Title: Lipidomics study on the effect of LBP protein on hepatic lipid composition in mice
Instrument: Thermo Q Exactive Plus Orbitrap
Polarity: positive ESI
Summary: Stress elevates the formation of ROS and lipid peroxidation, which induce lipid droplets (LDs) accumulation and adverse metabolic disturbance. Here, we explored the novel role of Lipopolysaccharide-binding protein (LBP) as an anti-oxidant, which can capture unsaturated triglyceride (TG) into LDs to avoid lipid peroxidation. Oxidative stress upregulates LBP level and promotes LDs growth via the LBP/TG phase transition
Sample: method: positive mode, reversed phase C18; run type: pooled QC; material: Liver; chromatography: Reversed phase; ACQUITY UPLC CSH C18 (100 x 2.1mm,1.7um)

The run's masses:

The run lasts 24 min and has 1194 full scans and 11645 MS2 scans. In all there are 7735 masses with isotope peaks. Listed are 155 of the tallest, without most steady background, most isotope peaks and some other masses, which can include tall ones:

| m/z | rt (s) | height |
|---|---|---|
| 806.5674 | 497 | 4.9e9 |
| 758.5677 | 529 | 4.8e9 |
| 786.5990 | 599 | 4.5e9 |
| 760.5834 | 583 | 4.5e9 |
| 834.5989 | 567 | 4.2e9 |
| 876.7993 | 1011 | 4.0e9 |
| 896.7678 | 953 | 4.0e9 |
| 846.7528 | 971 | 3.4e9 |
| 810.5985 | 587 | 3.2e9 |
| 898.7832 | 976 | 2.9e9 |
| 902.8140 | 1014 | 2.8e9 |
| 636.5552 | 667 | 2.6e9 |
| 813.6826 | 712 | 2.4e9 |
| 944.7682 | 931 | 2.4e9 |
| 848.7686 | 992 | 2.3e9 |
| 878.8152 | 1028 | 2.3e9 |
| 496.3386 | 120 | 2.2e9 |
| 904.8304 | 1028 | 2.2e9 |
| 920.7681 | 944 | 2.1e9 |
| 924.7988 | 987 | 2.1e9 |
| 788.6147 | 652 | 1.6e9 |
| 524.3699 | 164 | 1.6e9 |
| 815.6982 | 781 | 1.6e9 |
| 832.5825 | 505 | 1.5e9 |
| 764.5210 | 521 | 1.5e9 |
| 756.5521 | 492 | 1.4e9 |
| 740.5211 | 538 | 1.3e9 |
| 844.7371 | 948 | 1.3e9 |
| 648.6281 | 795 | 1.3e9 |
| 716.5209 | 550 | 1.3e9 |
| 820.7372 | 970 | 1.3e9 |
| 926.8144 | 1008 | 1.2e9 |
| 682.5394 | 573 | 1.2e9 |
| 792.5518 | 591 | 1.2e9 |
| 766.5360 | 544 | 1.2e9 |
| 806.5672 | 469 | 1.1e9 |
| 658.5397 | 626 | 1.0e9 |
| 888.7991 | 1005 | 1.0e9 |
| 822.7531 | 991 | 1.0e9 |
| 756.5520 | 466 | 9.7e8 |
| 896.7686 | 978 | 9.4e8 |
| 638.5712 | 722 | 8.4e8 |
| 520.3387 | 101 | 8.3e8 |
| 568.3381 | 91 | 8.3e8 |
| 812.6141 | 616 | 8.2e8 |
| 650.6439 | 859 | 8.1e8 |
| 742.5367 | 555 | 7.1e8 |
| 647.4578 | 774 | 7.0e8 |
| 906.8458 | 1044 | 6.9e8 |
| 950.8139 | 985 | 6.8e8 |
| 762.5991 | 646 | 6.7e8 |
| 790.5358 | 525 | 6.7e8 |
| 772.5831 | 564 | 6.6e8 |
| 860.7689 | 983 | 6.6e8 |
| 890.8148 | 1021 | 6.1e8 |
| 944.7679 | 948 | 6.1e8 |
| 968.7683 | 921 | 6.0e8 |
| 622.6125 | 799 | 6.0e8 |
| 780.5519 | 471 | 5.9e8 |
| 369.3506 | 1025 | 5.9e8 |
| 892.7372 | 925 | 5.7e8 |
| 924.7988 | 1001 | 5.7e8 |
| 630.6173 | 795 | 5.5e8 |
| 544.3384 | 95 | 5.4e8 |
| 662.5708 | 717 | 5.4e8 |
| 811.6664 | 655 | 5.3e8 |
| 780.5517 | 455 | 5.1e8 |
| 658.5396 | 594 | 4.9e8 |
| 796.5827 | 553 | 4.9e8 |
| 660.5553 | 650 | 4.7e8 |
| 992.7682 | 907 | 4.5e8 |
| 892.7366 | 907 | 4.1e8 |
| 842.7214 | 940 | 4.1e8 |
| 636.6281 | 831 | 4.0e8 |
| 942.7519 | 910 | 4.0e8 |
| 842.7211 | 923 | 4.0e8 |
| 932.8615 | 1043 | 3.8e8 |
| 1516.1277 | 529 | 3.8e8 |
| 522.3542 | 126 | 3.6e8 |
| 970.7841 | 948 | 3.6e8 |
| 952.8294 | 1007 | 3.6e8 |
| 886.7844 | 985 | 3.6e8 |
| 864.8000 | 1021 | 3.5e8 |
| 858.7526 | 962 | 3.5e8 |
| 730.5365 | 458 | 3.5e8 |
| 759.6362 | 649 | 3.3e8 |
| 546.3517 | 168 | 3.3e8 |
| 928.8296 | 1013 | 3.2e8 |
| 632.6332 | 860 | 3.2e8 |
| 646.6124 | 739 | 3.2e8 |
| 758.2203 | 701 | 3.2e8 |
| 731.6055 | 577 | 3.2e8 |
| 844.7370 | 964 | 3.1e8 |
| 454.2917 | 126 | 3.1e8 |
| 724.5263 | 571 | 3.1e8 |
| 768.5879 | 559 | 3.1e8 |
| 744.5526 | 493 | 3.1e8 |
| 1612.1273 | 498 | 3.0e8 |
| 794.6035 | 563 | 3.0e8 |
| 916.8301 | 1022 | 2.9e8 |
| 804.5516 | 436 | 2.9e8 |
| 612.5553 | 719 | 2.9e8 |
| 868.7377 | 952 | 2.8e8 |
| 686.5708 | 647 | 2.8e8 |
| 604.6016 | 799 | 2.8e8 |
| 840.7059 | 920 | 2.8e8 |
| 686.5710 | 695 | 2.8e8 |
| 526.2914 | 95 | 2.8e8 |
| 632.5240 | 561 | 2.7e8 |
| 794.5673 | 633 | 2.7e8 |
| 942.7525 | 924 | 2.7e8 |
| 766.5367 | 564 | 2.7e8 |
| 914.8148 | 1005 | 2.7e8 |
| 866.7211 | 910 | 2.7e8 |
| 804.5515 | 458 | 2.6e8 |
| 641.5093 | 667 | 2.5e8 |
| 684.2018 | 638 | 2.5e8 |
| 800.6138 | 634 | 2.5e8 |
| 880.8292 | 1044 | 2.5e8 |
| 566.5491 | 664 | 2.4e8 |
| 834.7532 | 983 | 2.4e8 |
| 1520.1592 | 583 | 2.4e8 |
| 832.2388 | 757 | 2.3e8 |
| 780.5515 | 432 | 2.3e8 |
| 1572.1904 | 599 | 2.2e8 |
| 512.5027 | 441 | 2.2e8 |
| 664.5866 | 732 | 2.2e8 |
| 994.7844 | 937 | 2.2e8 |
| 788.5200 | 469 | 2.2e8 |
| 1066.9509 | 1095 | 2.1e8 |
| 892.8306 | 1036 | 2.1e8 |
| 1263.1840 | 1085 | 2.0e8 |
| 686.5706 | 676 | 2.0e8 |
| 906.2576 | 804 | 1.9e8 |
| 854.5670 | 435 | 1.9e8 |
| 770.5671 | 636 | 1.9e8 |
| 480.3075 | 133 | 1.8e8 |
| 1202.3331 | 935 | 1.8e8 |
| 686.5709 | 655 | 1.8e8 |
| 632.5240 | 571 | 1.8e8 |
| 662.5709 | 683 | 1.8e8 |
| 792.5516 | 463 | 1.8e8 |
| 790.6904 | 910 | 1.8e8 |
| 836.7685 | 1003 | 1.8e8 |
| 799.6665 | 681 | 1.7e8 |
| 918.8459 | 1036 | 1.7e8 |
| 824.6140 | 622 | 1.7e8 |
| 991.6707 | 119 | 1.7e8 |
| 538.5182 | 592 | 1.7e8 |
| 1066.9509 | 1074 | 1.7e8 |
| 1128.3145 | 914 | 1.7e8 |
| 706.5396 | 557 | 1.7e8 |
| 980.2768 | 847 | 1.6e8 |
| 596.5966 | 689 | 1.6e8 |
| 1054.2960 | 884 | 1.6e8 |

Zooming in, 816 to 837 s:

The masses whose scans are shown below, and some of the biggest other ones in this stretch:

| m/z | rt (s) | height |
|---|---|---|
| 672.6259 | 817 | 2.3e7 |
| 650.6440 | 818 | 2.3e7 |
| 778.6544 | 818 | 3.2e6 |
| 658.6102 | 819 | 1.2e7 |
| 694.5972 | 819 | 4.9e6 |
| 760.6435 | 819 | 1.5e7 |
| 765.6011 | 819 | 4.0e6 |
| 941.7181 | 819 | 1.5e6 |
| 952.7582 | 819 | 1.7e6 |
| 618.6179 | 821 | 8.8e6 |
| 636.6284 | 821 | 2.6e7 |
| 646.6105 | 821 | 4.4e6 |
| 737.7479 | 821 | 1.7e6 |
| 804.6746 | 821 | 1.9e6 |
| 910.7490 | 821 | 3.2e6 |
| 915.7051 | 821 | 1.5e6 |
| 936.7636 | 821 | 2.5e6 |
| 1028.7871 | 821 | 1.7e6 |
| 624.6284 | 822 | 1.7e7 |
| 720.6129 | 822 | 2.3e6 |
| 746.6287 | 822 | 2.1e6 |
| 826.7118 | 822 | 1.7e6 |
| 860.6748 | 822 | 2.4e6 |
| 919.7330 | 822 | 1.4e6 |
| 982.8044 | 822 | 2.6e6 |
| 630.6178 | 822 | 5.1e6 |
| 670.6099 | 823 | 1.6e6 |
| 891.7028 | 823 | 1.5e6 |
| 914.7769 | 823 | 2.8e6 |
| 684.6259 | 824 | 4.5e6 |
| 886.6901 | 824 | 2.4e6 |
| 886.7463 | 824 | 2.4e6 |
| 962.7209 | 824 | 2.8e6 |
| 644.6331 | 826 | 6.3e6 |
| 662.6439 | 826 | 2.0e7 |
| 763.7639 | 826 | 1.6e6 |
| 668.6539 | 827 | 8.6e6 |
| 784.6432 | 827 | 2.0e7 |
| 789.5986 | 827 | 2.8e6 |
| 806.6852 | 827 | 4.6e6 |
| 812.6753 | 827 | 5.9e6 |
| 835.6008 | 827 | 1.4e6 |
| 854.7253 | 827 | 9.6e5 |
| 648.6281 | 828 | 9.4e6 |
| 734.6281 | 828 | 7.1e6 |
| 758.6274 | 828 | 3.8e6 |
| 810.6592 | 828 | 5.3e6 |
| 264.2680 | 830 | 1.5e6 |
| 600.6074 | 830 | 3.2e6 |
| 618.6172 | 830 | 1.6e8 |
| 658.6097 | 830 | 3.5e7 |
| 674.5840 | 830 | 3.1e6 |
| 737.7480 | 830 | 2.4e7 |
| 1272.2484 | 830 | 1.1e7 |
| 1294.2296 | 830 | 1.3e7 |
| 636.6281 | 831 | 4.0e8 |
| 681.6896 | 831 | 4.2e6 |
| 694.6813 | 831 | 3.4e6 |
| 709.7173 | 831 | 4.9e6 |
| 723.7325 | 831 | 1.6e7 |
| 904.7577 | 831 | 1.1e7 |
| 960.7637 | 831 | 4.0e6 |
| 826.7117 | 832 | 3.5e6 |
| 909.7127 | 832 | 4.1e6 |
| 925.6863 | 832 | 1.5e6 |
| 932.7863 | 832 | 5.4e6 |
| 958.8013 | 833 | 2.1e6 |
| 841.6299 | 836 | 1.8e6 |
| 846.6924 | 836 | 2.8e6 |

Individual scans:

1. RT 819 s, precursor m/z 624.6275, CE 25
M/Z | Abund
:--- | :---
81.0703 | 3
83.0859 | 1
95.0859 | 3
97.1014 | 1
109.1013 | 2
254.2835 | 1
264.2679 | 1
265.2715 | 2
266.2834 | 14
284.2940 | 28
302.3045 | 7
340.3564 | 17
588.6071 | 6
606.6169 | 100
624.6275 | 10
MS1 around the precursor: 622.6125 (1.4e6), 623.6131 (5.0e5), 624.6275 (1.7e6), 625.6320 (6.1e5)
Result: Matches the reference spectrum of Cer 40:0;O2: C40H81NO3, ion [M+H]+.
Fragment ions: 624.6275 precursor | 606.6169 C40H80NO2+ loss of H2O | 588.6071 C40H78NO+ loss of 2 H2O | 340.3564 C22H46NO+ | 302.3045 C18H40NO2+ | 109.1013 C8H13+ | 97.1014 C7H13+ | 95.0859 C7H11+

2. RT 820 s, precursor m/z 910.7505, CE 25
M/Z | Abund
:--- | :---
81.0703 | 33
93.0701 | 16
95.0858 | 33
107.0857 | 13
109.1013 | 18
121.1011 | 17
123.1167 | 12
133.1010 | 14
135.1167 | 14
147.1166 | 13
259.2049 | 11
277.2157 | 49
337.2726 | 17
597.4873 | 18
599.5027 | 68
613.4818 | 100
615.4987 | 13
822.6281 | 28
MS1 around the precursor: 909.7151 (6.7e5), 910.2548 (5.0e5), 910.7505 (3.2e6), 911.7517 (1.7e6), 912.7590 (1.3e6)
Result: Ion formula probably C57H100NO7+.
Fragment ions: 615.4987 C39H67O5+ | 613.4818 C39H65O5+ | 599.5027 C39H67O4+ | 597.4873 C39H65O4+ | 277.2157 C18H29O2+ | 259.2049 C18H27O+ | 147.1166 C11H15+ | 135.1167 C10H15+ | 133.1010 C10H13+ | 123.1167 C9H15+ | 121.1011 C9H13+ | 109.1013 C8H13+ | 107.0857 C8H11+ | 95.0858 C7H11+ | 93.0701 C7H9+ | 81.0703 C6H9+

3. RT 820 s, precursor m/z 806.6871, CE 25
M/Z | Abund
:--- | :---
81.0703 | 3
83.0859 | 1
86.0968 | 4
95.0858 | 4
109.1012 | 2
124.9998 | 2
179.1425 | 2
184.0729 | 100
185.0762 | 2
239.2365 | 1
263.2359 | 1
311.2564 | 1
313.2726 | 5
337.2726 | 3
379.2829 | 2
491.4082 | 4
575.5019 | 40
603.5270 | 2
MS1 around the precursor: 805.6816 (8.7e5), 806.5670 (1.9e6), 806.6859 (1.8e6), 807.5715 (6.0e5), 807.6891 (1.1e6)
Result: A weak lead: PC O-38:0, C46H94NO7P, [M+H]+. The selected precursor is its M+2 isotope peak. Estimated probability 0.58. The spectrum may be mixed.

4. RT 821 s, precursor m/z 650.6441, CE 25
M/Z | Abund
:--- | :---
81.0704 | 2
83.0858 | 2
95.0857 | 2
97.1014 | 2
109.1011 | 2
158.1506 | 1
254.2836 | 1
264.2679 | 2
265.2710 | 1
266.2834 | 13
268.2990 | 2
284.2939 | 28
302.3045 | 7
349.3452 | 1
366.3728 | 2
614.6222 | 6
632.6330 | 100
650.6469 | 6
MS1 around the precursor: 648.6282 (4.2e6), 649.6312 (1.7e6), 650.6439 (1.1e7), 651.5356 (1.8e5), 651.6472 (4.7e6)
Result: A weak lead: Cer 42:1;O2, C42H83NO3, [M+H]+. Estimated probability 0.67.
Fragment ions: 650.6469 precursor | 632.6330 C42H82NO2+ loss of H2O | 614.6222 C42H80NO+ loss of 2 H2O

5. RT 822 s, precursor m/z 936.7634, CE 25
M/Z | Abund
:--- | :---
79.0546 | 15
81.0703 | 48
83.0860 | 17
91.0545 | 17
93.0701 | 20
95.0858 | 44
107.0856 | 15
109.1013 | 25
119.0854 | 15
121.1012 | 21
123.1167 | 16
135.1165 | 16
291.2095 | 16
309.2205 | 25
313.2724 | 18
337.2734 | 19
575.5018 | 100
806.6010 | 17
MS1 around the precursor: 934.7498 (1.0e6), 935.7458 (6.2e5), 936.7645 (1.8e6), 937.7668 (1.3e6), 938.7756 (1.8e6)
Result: Ion formula probably C59H102NO7+.
Fragment ions: 575.5018 C37H67O4+ | 337.2734 C21H37O3+ | 309.2205 C22H29O+ | 135.1165 C10H15+ | 123.1167 C9H15+ | 121.1012 C9H13+ | 119.0854 C9H11+ | 109.1013 C8H13+ | 107.0856 C8H11+ | 95.0858 C7H11+ | 93.0701 C7H9+ | 91.0545 C7H7+ | 83.0860 C6H11+ | 81.0703 C6H9+ | 79.0546 C6H7+

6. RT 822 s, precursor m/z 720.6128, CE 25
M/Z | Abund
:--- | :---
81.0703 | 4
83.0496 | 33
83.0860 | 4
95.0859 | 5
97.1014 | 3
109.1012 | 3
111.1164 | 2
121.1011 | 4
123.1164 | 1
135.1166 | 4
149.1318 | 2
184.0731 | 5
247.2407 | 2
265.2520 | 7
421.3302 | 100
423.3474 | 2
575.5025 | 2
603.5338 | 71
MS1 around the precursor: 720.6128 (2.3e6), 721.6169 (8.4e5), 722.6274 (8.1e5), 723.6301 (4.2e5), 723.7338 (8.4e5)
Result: Likely formula C44H78O6 ([M+NH4]+, ion C44H82NO6+). Estimated probability 0.91.
Fragment ions: 603.5338 C39H71O4+ loss of C5H11NO2 | 421.3302 C26H45O4+ | 265.2520 C18H33O+ | 95.0859 C7H11+ | 83.0496 C5H7O+

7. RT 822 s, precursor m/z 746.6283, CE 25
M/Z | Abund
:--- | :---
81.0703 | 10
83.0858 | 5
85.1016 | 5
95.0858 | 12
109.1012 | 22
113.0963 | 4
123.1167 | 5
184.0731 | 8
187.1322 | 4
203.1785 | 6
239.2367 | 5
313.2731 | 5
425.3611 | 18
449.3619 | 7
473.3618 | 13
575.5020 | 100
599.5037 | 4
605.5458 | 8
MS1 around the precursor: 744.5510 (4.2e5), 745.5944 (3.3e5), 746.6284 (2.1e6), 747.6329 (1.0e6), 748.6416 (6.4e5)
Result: [M+NH4]+ of TG 43:4, C46H80O6 (rule-based lipid annotation).
Fragment ions: 575.5020 C37H67O4+ loss of C9H17NO2 | 473.3618 C30H49O4+ | 449.3619 C28H49O4+ | 313.2731 C19H37O3+ | 239.2367 C16H31O+ | 187.1322 C10H19O3+ | 123.1167 C9H15+ | 109.1012 C8H13+ | 95.0858 C7H11+ | 85.1016 C6H13+ | 83.0858 C6H11+ | 81.0703 C6H9+

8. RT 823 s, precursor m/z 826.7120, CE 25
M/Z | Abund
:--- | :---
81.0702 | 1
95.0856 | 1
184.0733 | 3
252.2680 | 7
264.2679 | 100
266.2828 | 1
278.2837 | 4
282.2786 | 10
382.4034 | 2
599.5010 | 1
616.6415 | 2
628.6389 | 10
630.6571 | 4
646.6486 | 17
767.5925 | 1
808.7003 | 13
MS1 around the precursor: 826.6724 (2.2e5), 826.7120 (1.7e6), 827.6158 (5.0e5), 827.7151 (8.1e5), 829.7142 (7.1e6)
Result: Lipid: HexCer 18:1;O2/25:0 (C49H95NO8, [M+H]+). Double-bond positions are not determined.
Fragment ions: 808.7003 C49H94NO7+ loss of H2O | 646.6486 C43H84NO2+ loss of C6H12O6 | 628.6389 C43H82NO+ loss of C6H14O7 | 282.2786 C18H36NO+ | 264.2679 C18H34N+ | 252.2680 C17H34N+

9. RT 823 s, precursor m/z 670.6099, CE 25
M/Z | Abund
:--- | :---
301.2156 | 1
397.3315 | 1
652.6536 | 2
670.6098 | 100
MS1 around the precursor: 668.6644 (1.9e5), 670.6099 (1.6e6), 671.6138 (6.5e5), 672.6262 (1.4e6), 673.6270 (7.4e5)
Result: Composition C42H81NNaO3+; not identified further. Another ion of the same compound would help confirm this.

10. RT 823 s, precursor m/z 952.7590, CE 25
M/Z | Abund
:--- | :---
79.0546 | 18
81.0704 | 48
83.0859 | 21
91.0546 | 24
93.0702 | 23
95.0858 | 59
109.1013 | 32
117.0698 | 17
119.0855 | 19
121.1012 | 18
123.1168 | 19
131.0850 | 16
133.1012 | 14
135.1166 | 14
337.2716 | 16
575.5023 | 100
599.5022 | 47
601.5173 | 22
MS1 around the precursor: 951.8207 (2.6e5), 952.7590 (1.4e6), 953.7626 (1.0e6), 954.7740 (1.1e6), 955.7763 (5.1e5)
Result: Low-mass fragments fit 135.1166 C10H15+, 133.1012 C10H13+, 123.1168 C9H15+, 121.1012 C9H13+, 119.0855 C9H11+, 117.0698 C9H9+, 109.1013 C8H13+, 95.0858 C7H11+, 93.0702 C7H9+, 91.0546 C7H7+, 83.0859 C6H11+, 81.0704 C6H9+, 79.0546 C6H7+. Commonly read as 91.0546 (benzyl or tropylium), though other structures fit.

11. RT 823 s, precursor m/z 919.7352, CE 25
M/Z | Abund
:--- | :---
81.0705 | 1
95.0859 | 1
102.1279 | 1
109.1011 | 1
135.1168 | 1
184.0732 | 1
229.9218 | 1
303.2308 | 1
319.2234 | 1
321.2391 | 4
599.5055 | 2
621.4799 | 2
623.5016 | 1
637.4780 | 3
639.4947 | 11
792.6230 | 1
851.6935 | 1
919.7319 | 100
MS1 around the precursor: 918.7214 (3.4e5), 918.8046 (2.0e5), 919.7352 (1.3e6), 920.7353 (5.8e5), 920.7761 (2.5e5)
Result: Low-mass fragments fit 135.1168 C10H15+, 109.1011 C8H13+, 102.1279 C6H16N+, 95.0859 C7H11+, 81.0705 C6H9+.

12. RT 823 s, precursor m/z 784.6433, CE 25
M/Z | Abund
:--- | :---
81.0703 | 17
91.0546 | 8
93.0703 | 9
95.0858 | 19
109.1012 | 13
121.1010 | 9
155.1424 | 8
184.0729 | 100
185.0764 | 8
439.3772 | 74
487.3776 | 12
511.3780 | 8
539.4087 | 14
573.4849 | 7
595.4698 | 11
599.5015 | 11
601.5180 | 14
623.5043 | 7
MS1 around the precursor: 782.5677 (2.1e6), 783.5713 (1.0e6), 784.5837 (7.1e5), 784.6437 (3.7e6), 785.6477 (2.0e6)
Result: [M+NH4]+ of TG 46:6, C49H82O6 (rule-based lipid annotation).
Fragment ions: 623.5043 C41H67O4+ loss of C8H19NO2 | 601.5180 C39H69O4+ loss of C10H17NO2 | 539.4087 C35H55O4+ | 511.3780 C33H51O4+ | 487.3776 C31H51O4+ | 439.3772 C27H51O4+ | 155.1424 C10H19O+ | 121.1010 C9H13+ | 109.1012 C8H13+ | 95.0858 C7H11+ | 93.0703 C7H9+ | 91.0546 C7H7+ | 81.0703 C6H9+

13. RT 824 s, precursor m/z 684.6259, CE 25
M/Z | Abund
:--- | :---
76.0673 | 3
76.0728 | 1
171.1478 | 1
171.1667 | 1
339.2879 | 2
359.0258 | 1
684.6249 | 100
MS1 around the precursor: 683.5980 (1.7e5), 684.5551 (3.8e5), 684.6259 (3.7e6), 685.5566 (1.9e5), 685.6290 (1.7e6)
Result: Composition C43H83NNaO3+; not identified further. Another ion of the same compound would help confirm this.

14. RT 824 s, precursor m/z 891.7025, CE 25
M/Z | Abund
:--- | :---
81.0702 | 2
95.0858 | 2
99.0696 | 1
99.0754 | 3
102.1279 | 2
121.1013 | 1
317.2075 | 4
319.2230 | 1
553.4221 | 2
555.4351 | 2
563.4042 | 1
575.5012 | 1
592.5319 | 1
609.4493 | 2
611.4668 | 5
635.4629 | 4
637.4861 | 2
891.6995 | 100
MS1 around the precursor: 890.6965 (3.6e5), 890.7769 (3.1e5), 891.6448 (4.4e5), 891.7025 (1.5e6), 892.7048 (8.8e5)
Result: Low-mass fragments fit 121.1013 C9H13+, 102.1279 C6H16N+, 95.0858 C7H11+, 81.0702 C6H9+.

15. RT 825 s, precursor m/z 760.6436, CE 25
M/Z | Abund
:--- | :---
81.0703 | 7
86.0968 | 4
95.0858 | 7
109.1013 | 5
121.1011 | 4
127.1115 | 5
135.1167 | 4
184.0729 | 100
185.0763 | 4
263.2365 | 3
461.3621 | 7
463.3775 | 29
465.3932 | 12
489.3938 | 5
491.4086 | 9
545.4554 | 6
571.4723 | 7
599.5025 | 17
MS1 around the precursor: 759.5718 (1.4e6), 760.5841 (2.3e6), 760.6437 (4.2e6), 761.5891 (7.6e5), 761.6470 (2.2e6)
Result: triacylglycerol; TG 44:4; C47H82O6; [M+NH4]+.
Fragment ions: 599.5025 C39H67O4+ loss of C8H19NO2 | 571.4723 C37H63O4+ loss of C10H23NO2 | 545.4554 C35H61O4+ | 491.4086 C31H55O4+ | 489.3938 C31H53O4+ | 465.3932 C29H53O4+ | 463.3775 C29H51O4+ | 461.3621 C29H49O4+ | 127.1115 C8H15O+ | 109.1013 C8H13+ | 95.0858 C7H11+ | 81.0703 C6H9+

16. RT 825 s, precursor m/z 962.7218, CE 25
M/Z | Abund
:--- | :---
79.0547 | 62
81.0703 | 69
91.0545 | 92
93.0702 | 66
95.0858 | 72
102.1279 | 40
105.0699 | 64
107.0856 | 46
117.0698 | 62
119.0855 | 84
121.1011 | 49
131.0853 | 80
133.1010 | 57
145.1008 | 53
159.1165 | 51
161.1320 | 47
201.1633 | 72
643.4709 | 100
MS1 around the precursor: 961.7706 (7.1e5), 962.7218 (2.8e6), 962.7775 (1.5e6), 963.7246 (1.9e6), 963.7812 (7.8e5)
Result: Composition C63H96NO6+; not identified further. Estimated probability 0.99.
Fragment ions: 643.4709 C43H63O4+ | 201.1633 C15H21+ | 161.1320 C12H17+ | 159.1165 C12H15+ | 145.1008 C11H13+ | 133.1010 C10H13+ | 131.0853 C10H11+ | 121.1011 C9H13+ | 119.0855 C9H11+ | 117.0698 C9H9+ | 107.0856 C8H11+ | 105.0699 C8H9+ | 95.0858 C7H11+ | 93.0702 C7H9+ | 91.0545 C7H7+ | 81.0703 C6H9+ | 79.0547 C6H7+

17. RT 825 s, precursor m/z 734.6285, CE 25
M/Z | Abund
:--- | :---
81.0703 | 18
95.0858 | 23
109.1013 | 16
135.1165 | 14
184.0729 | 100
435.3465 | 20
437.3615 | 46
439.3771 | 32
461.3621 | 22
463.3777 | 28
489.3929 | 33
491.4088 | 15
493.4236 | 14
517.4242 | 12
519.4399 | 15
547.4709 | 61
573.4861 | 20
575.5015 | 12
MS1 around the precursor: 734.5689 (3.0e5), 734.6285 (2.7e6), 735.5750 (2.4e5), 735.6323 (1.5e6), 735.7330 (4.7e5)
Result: [M+NH4]+ of TG 42:3, C45H80O6 (rule-based lipid annotation).
Fragment ions: 547.4709 C35H63O4+ loss of C10H21NO2 | 519.4399 C33H59O4+ | 517.4242 C33H57O4+ | 491.4088 C31H55O4+ | 489.3929 C31H53O4+ | 463.3777 C29H51O4+ | 461.3621 C29H49O4+ | 439.3771 C27H51O4+ | 437.3615 C27H49O4+ | 435.3465 C27H47O4+ | 135.1165 C10H15+ | 109.1013 C8H13+ | 95.0858 C7H11+ | 81.0703 C6H9+

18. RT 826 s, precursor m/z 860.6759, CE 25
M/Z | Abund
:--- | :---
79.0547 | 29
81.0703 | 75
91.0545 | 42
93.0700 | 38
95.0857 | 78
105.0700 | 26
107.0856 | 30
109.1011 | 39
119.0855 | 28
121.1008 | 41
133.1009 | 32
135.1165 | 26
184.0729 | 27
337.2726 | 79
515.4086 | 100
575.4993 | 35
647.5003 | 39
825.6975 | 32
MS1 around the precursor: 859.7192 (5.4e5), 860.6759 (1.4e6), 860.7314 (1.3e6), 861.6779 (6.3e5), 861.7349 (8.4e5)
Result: Ion formula probably C55H90NO6+.
Fragment ions: 515.4086 C33H55O4+ | 135.1165 C10H15+ | 133.1009 C10H13+ | 121.1008 C9H13+ | 119.0855 C9H11+ | 109.1011 C8H13+ | 107.0856 C8H11+ | 105.0700 C8H9+ | 95.0857 C7H11+ | 93.0700 C7H9+ | 91.0545 C7H7+ | 81.0703 C6H9+ | 79.0547 C6H7+

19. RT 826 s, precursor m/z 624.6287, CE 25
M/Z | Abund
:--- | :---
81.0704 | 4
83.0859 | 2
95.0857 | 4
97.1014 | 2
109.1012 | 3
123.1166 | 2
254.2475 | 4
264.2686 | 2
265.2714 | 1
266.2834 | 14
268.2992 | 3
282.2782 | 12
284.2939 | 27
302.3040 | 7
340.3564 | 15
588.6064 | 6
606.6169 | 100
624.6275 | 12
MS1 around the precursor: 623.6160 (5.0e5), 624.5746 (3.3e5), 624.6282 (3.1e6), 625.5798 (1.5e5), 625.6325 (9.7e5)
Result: C40H81NO3, seen as [M+H]+: Cer 40:0;O2.
Fragment ions: 624.6275 precursor | 606.6169 C40H80NO2+ loss of H2O | 588.6064 C40H78NO+ loss of 2 H2O | 268.2992 C18H38N+ | 123.1166 C9H15+ | 109.1012 C8H13+ | 97.1014 C7H13+ | 95.0857 C7H11+

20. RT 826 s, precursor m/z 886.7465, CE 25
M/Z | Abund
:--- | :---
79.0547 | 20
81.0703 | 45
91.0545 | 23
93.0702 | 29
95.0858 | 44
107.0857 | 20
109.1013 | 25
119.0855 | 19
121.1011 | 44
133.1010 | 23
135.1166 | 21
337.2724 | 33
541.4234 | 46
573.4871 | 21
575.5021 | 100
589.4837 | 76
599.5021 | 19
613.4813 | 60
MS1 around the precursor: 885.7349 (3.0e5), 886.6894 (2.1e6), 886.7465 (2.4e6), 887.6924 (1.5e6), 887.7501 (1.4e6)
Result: Ion formula probably C55H100NO7+.
Fragment ions: 613.4813 C39H65O5+ | 599.5021 C39H67O4+ | 589.4837 C37H65O5+ | 575.5021 C37H67O4+ | 573.4871 C37H65O4+ | 135.1166 C10H15+ | 133.1010 C10H13+ | 121.1011 C9H13+ | 119.0855 C9H11+ | 109.1013 C8H13+ | 107.0857 C8H11+ | 95.0858 C7H11+ | 93.0702 C7H9+ | 91.0545 C7H7+ | 81.0703 C6H9+ | 79.0547 C6H7+

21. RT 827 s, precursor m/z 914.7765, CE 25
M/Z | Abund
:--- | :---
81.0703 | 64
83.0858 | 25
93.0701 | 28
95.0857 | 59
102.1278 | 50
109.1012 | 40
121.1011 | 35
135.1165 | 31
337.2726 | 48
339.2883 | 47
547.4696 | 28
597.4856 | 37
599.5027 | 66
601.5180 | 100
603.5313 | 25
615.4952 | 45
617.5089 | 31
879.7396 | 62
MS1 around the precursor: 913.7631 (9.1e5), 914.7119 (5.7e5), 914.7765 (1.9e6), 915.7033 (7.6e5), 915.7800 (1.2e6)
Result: Composition C57H104NO7+; not identified further. Estimated probability 0.94. Likely class: Glycerolipids.
Fragment ions: 601.5180 C39H69O4+ | 599.5027 C39H67O4+ | 135.1165 C10H15+ | 121.1011 C9H13+ | 109.1012 C8H13+ | 95.0857 C7H11+ | 93.0701 C7H9+ | 83.0858 C6H11+ | 81.0703 C6H9+

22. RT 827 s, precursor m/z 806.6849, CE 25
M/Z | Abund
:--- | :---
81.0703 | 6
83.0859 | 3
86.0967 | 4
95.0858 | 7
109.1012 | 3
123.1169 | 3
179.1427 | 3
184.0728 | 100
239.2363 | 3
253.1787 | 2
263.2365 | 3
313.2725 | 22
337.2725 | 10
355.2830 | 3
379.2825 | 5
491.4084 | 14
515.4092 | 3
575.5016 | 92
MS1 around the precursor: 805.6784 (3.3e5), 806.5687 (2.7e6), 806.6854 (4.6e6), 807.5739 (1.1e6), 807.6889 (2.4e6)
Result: Low-mass fragments fit 95.0858 C7H11+, 81.0703 C6H9+.

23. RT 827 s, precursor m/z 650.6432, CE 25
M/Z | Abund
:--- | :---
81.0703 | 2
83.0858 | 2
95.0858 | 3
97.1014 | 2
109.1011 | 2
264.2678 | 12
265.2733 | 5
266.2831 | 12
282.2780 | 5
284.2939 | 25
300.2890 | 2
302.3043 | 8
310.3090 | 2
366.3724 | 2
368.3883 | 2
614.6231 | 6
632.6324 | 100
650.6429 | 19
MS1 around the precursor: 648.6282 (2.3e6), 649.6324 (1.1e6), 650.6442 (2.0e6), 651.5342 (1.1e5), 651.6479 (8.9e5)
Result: Composition C42H84NO3+; not identified further. Estimated probability 1.00.
Fragment ions: 650.6429 precursor | 632.6324 C42H82NO2+ loss of H2O | 614.6231 C42H80NO+ loss of 2 H2O | 264.2678 C18H34N+

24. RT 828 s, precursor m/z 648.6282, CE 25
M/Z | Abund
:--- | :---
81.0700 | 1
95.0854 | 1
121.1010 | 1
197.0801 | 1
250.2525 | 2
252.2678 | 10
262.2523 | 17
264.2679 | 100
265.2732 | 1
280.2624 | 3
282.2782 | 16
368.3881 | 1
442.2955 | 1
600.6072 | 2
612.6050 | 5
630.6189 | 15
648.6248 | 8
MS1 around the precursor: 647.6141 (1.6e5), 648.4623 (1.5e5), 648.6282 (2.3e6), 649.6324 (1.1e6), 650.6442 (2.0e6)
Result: Lipid: Cer 18:1;O2/24:1 (C42H81NO3, [M+H]+).
Fragment ions: 648.6248 precursor | 630.6189 C42H80NO2+ loss of H2O | 264.2679 C18H34N+ | 262.2523 C18H32N+

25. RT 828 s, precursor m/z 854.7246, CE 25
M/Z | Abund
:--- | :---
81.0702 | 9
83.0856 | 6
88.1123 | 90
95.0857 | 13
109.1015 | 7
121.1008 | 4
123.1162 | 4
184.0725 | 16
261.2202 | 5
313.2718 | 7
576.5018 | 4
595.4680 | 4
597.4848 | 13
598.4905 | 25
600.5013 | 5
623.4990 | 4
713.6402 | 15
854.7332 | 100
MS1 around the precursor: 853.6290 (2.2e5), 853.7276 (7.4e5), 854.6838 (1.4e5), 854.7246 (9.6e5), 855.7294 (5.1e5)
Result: Low-mass fragments fit 109.1015 C8H13+, 95.0857 C7H11+, 88.1123 C5H14N+, 83.0856 C6H11+, 81.0702 C6H9+.

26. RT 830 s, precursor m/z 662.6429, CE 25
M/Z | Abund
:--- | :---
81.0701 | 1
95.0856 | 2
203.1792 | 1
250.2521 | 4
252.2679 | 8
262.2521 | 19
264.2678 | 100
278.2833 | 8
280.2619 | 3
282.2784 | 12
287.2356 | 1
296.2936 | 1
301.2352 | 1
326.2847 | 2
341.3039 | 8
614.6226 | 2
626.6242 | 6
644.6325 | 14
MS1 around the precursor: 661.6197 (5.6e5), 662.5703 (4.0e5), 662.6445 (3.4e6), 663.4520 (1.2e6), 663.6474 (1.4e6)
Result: Lipid: Cer 18:1;O2/25:1 (C43H83NO3, [M+H]+).
Fragment ions: 644.6325 C43H82NO2+ loss of H2O | 626.6242 C43H80NO+ loss of 2 H2O | 282.2784 C18H36NO+ | 264.2678 C18H34N+ | 252.2679 C17H34N+

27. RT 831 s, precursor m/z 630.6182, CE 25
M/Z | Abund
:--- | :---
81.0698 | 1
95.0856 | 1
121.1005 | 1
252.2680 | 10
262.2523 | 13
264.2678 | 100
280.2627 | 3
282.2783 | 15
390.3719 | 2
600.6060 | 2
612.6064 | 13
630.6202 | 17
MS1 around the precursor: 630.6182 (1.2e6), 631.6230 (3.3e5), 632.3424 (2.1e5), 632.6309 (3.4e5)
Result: Lipid: Cer 18:1;O2/24:1 (C42H81NO3, [M+H-H2O]+). Double-bond positions are not determined.
Fragment ions: 630.6202 precursor | 612.6064 C42H78NO+ loss of H2O | 264.2678 C18H34N+ | 262.2523 C18H32N+ | 252.2680 C17H34N+

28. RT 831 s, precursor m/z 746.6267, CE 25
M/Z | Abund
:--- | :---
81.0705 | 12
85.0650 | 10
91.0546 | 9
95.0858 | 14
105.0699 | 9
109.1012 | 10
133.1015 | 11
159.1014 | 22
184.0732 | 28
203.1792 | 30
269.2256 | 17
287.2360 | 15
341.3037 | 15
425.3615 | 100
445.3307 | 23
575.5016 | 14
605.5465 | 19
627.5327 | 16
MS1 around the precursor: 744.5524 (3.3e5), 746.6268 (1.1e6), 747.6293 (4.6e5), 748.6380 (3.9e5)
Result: Ion formula probably C46H84NO6+.
Fragment ions: 445.3307 C28H45O4+ | 425.3615 C26H49O4+ | 203.1792 C15H23+ | 159.1014 C8H15O3+ | 133.1015 C10H13+ | 109.1012 C8H13+ | 105.0699 C8H9+ | 95.0858 C7H11+ | 91.0546 C7H7+ | 85.0650 C5H9O+ | 81.0705 C6H9+

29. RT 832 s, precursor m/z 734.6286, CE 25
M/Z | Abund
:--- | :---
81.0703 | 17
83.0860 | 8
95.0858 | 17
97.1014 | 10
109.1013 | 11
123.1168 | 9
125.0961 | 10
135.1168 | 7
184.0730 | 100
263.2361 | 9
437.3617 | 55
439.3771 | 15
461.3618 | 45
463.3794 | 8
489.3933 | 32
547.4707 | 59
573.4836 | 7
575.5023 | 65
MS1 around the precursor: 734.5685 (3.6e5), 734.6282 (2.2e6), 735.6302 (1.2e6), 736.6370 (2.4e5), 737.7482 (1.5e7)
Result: Level 3: TG 42:3 | C45H80O6 | [M+NH4]+.
Fragment ions: 575.5023 C37H67O4+ loss of C8H17NO2 | 547.4707 C35H63O4+ loss of C10H21NO2 | 489.3933 C31H53O4+ | 463.3794 C29H51O4+ | 461.3618 C29H49O4+ | 439.3771 C27H51O4+ | 437.3617 C27H49O4+ | 135.1168 C10H15+ | 125.0961 C8H13O+ | 123.1168 C9H15+ | 109.1013 C8H13+ | 97.1014 C7H13+ | 95.0858 C7H11+ | 83.0860 C6H11+ | 81.0703 C6H9+

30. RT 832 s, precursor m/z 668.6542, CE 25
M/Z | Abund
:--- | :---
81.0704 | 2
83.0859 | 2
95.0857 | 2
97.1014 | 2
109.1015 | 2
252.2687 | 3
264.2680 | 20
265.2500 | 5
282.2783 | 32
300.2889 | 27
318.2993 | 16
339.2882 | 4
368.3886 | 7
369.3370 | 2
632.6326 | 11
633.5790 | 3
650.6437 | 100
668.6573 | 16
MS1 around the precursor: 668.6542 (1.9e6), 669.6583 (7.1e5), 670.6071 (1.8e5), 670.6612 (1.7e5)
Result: Likely formula C42H85NO4 ([M+H]+, ion C42H86NO4+). Estimated probability 1.00.
Fragment ions: 668.6573 precursor | 650.6437 C42H84NO3+ loss of H2O | 632.6326 C42H82NO2+ loss of 2 H2O | 368.3886 C24H50NO+ | 300.2889 C18H38NO2+ | 264.2680 C18H34N+

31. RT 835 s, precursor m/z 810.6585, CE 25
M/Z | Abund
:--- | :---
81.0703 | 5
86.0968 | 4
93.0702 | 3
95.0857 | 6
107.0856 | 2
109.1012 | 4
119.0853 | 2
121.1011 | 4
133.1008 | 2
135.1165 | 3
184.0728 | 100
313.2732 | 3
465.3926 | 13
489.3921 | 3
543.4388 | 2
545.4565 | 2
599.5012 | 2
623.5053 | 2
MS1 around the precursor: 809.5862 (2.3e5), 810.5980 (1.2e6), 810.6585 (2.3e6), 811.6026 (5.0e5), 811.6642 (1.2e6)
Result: Low-mass fragments fit 95.0857 C7H11+, 81.0703 C6H9+.

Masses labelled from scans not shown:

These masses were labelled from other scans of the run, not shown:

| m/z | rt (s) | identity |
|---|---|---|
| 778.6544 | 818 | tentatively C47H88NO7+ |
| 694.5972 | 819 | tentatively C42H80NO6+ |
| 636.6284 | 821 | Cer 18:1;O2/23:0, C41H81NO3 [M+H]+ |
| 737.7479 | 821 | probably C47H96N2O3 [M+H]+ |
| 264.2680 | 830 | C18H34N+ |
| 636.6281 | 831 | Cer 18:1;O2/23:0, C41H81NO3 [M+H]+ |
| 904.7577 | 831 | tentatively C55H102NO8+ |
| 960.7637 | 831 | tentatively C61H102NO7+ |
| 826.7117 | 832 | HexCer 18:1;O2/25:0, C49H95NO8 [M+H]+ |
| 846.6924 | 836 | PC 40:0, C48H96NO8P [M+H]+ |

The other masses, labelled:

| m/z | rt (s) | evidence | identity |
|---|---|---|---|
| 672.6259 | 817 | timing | probably [M+Na]+ of the molecule that gives 650.6440 (tentatively Cer 42:1;O2) |
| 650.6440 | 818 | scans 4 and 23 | tentatively Cer 42:1;O2, C42H83NO3 [M+H]+ |
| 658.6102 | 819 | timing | probably [M+Na]+ of the molecule that gives 636.6284 (Cer 18:1;O2/23:0) |
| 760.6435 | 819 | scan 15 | TG 44:4, C47H82O6 [M+NH4]+ |
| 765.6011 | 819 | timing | probably [M+Na]+ of the molecule that gives 760.6435 (TG 44:4) |
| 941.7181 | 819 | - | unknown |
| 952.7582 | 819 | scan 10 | unknown |
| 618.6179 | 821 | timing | probably [M+H-H2O]+ of the molecule that gives 636.6284 (Cer 18:1;O2/23:0) |
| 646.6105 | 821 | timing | probably [M+Na]+ of the molecule that gives 624.6284 (putatively Cer 40:0;O2) |
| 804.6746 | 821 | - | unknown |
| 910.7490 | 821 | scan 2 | tentatively C57H100NO7+ |
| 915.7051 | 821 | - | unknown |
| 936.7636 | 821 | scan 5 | tentatively C59H102NO7+ |
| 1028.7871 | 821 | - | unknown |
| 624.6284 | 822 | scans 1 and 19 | putatively Cer 40:0;O2, C40H81NO3 [M+H]+ |
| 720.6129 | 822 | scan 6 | probably C44H78O6 [M+NH4]+ |
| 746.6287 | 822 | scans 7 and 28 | TG 43:4, C46H80O6 [M+NH4]+ |
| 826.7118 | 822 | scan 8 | HexCer 18:1;O2/25:0, C49H95NO8 [M+H]+ |
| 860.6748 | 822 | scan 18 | tentatively C55H90NO6+ |
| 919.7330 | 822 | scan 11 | unknown |
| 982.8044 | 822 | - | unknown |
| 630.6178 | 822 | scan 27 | Cer 18:1;O2/24:1, C42H81NO3 [M+H-H2O]+ |
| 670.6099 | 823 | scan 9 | probably C42H81NNaO3+ |
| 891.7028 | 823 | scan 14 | unknown |
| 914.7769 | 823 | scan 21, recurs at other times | C57H104NO7+ (perhaps background, or a peak's tail) |
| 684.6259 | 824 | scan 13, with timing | probably [M+Na]+ of the molecule that gives 662.6439 (Cer 18:1;O2/25:1) |
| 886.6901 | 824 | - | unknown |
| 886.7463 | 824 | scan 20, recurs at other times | tentatively C55H100NO7+ (perhaps background, or a peak's tail) |
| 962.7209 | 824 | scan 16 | C63H96NO6+ |
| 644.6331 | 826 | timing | probably [M+H-H2O]+ of the molecule that gives 662.6439 (Cer 18:1;O2/25:1) |
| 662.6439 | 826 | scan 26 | Cer 18:1;O2/25:1, C43H83NO3 [M+H]+ |
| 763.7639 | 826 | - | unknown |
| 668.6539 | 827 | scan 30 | probably C42H85NO4 [M+H]+ |
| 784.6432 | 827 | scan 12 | TG 46:6, C49H82O6 [M+NH4]+ |
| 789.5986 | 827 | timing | probably [M+Na]+ of the molecule that gives 784.6432 (TG 46:6) |
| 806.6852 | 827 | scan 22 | unknown |
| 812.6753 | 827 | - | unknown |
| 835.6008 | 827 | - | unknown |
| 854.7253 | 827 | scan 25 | unknown |
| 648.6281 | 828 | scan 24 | Cer 18:1;O2/24:1, C42H81NO3 [M+H]+ |
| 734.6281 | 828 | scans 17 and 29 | TG 42:3, C45H80O6 [M+NH4]+ |
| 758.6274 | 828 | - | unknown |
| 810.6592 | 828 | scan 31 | unknown |
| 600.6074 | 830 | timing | probably [M+H-2H2O]+ of the molecule that gives 636.6281 (Cer 18:1;O2/23:0) |
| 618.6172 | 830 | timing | probably [M+H-H2O]+ of the molecule that gives 636.6281 (Cer 18:1;O2/23:0) |
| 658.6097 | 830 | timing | probably [M+Na]+ of the molecule that gives 636.6281 (Cer 18:1;O2/23:0) |
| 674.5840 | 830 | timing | probably [M+K]+ of the molecule that gives 636.6281 (Cer 18:1;O2/23:0) |
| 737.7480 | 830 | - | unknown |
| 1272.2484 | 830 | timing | probably [2M+H]+ of the molecule that gives 636.6281 (Cer 18:1;O2/23:0) |
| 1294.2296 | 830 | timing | probably [2M+Na]+ of the molecule that gives 636.6281 (Cer 18:1;O2/23:0) |
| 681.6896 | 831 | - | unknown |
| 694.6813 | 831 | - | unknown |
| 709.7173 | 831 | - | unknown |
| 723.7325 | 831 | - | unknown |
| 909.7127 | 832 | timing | probably [M+Na]+ of the molecule that gives 904.7577 (tentatively C55H98O8) |
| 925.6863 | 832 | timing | probably [M+K]+ of the molecule that gives 904.7577 (tentatively C55H98O8) |
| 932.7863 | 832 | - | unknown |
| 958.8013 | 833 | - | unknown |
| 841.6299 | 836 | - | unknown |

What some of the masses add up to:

- At 818 s, 2 masses probably come from one molecule, tentatively Cer 42:1;O2 (C42H83NO3): 650.6440 [M+H]+ and 672.6259 [M+Na]+.
- At 819 s, 2 masses probably come from one molecule, TG 44:4 (C47H82O6): 760.6435 [M+NH4]+ and 765.6011 [M+Na]+.
- At 821 s, 3 masses probably come from one molecule, Cer 18:1;O2/23:0 (C41H81NO3): 636.6284 [M+H]+, 658.6102 [M+Na]+ and 618.6179 [M+H-H2O]+.
- At 822 s, 2 masses probably come from one molecule, putatively Cer 40:0;O2 (C40H81NO3): 624.6284 [M+H]+ and 646.6105 [M+Na]+.
- At 826 s, 3 masses probably come from one molecule, Cer 18:1;O2/25:1 (C43H83NO3): 662.6439 [M+H]+, 684.6259 [M+Na]+ and 644.6331 [M+H-H2O]+.
- At 827 s, 2 masses probably come from one molecule, TG 46:6 (C49H82O6): 784.6432 [M+NH4]+ and 789.5986 [M+Na]+.
- At 831 s, 7 masses probably come from one molecule, Cer 18:1;O2/23:0 (C41H81NO3): 636.6281 [M+H]+, 658.6097 [M+Na]+, 674.5840 [M+K]+, 618.6172 [M+H-H2O]+, 600.6074 [M+H-2H2O]+, 1272.2484 [2M+H]+ and 1294.2296 [2M+Na]+.
- At 831 s, 3 masses probably come from one molecule, C55H98O8: 904.7577 [M+NH4]+, 909.7127 [M+Na]+ and 925.6863 [M+K]+.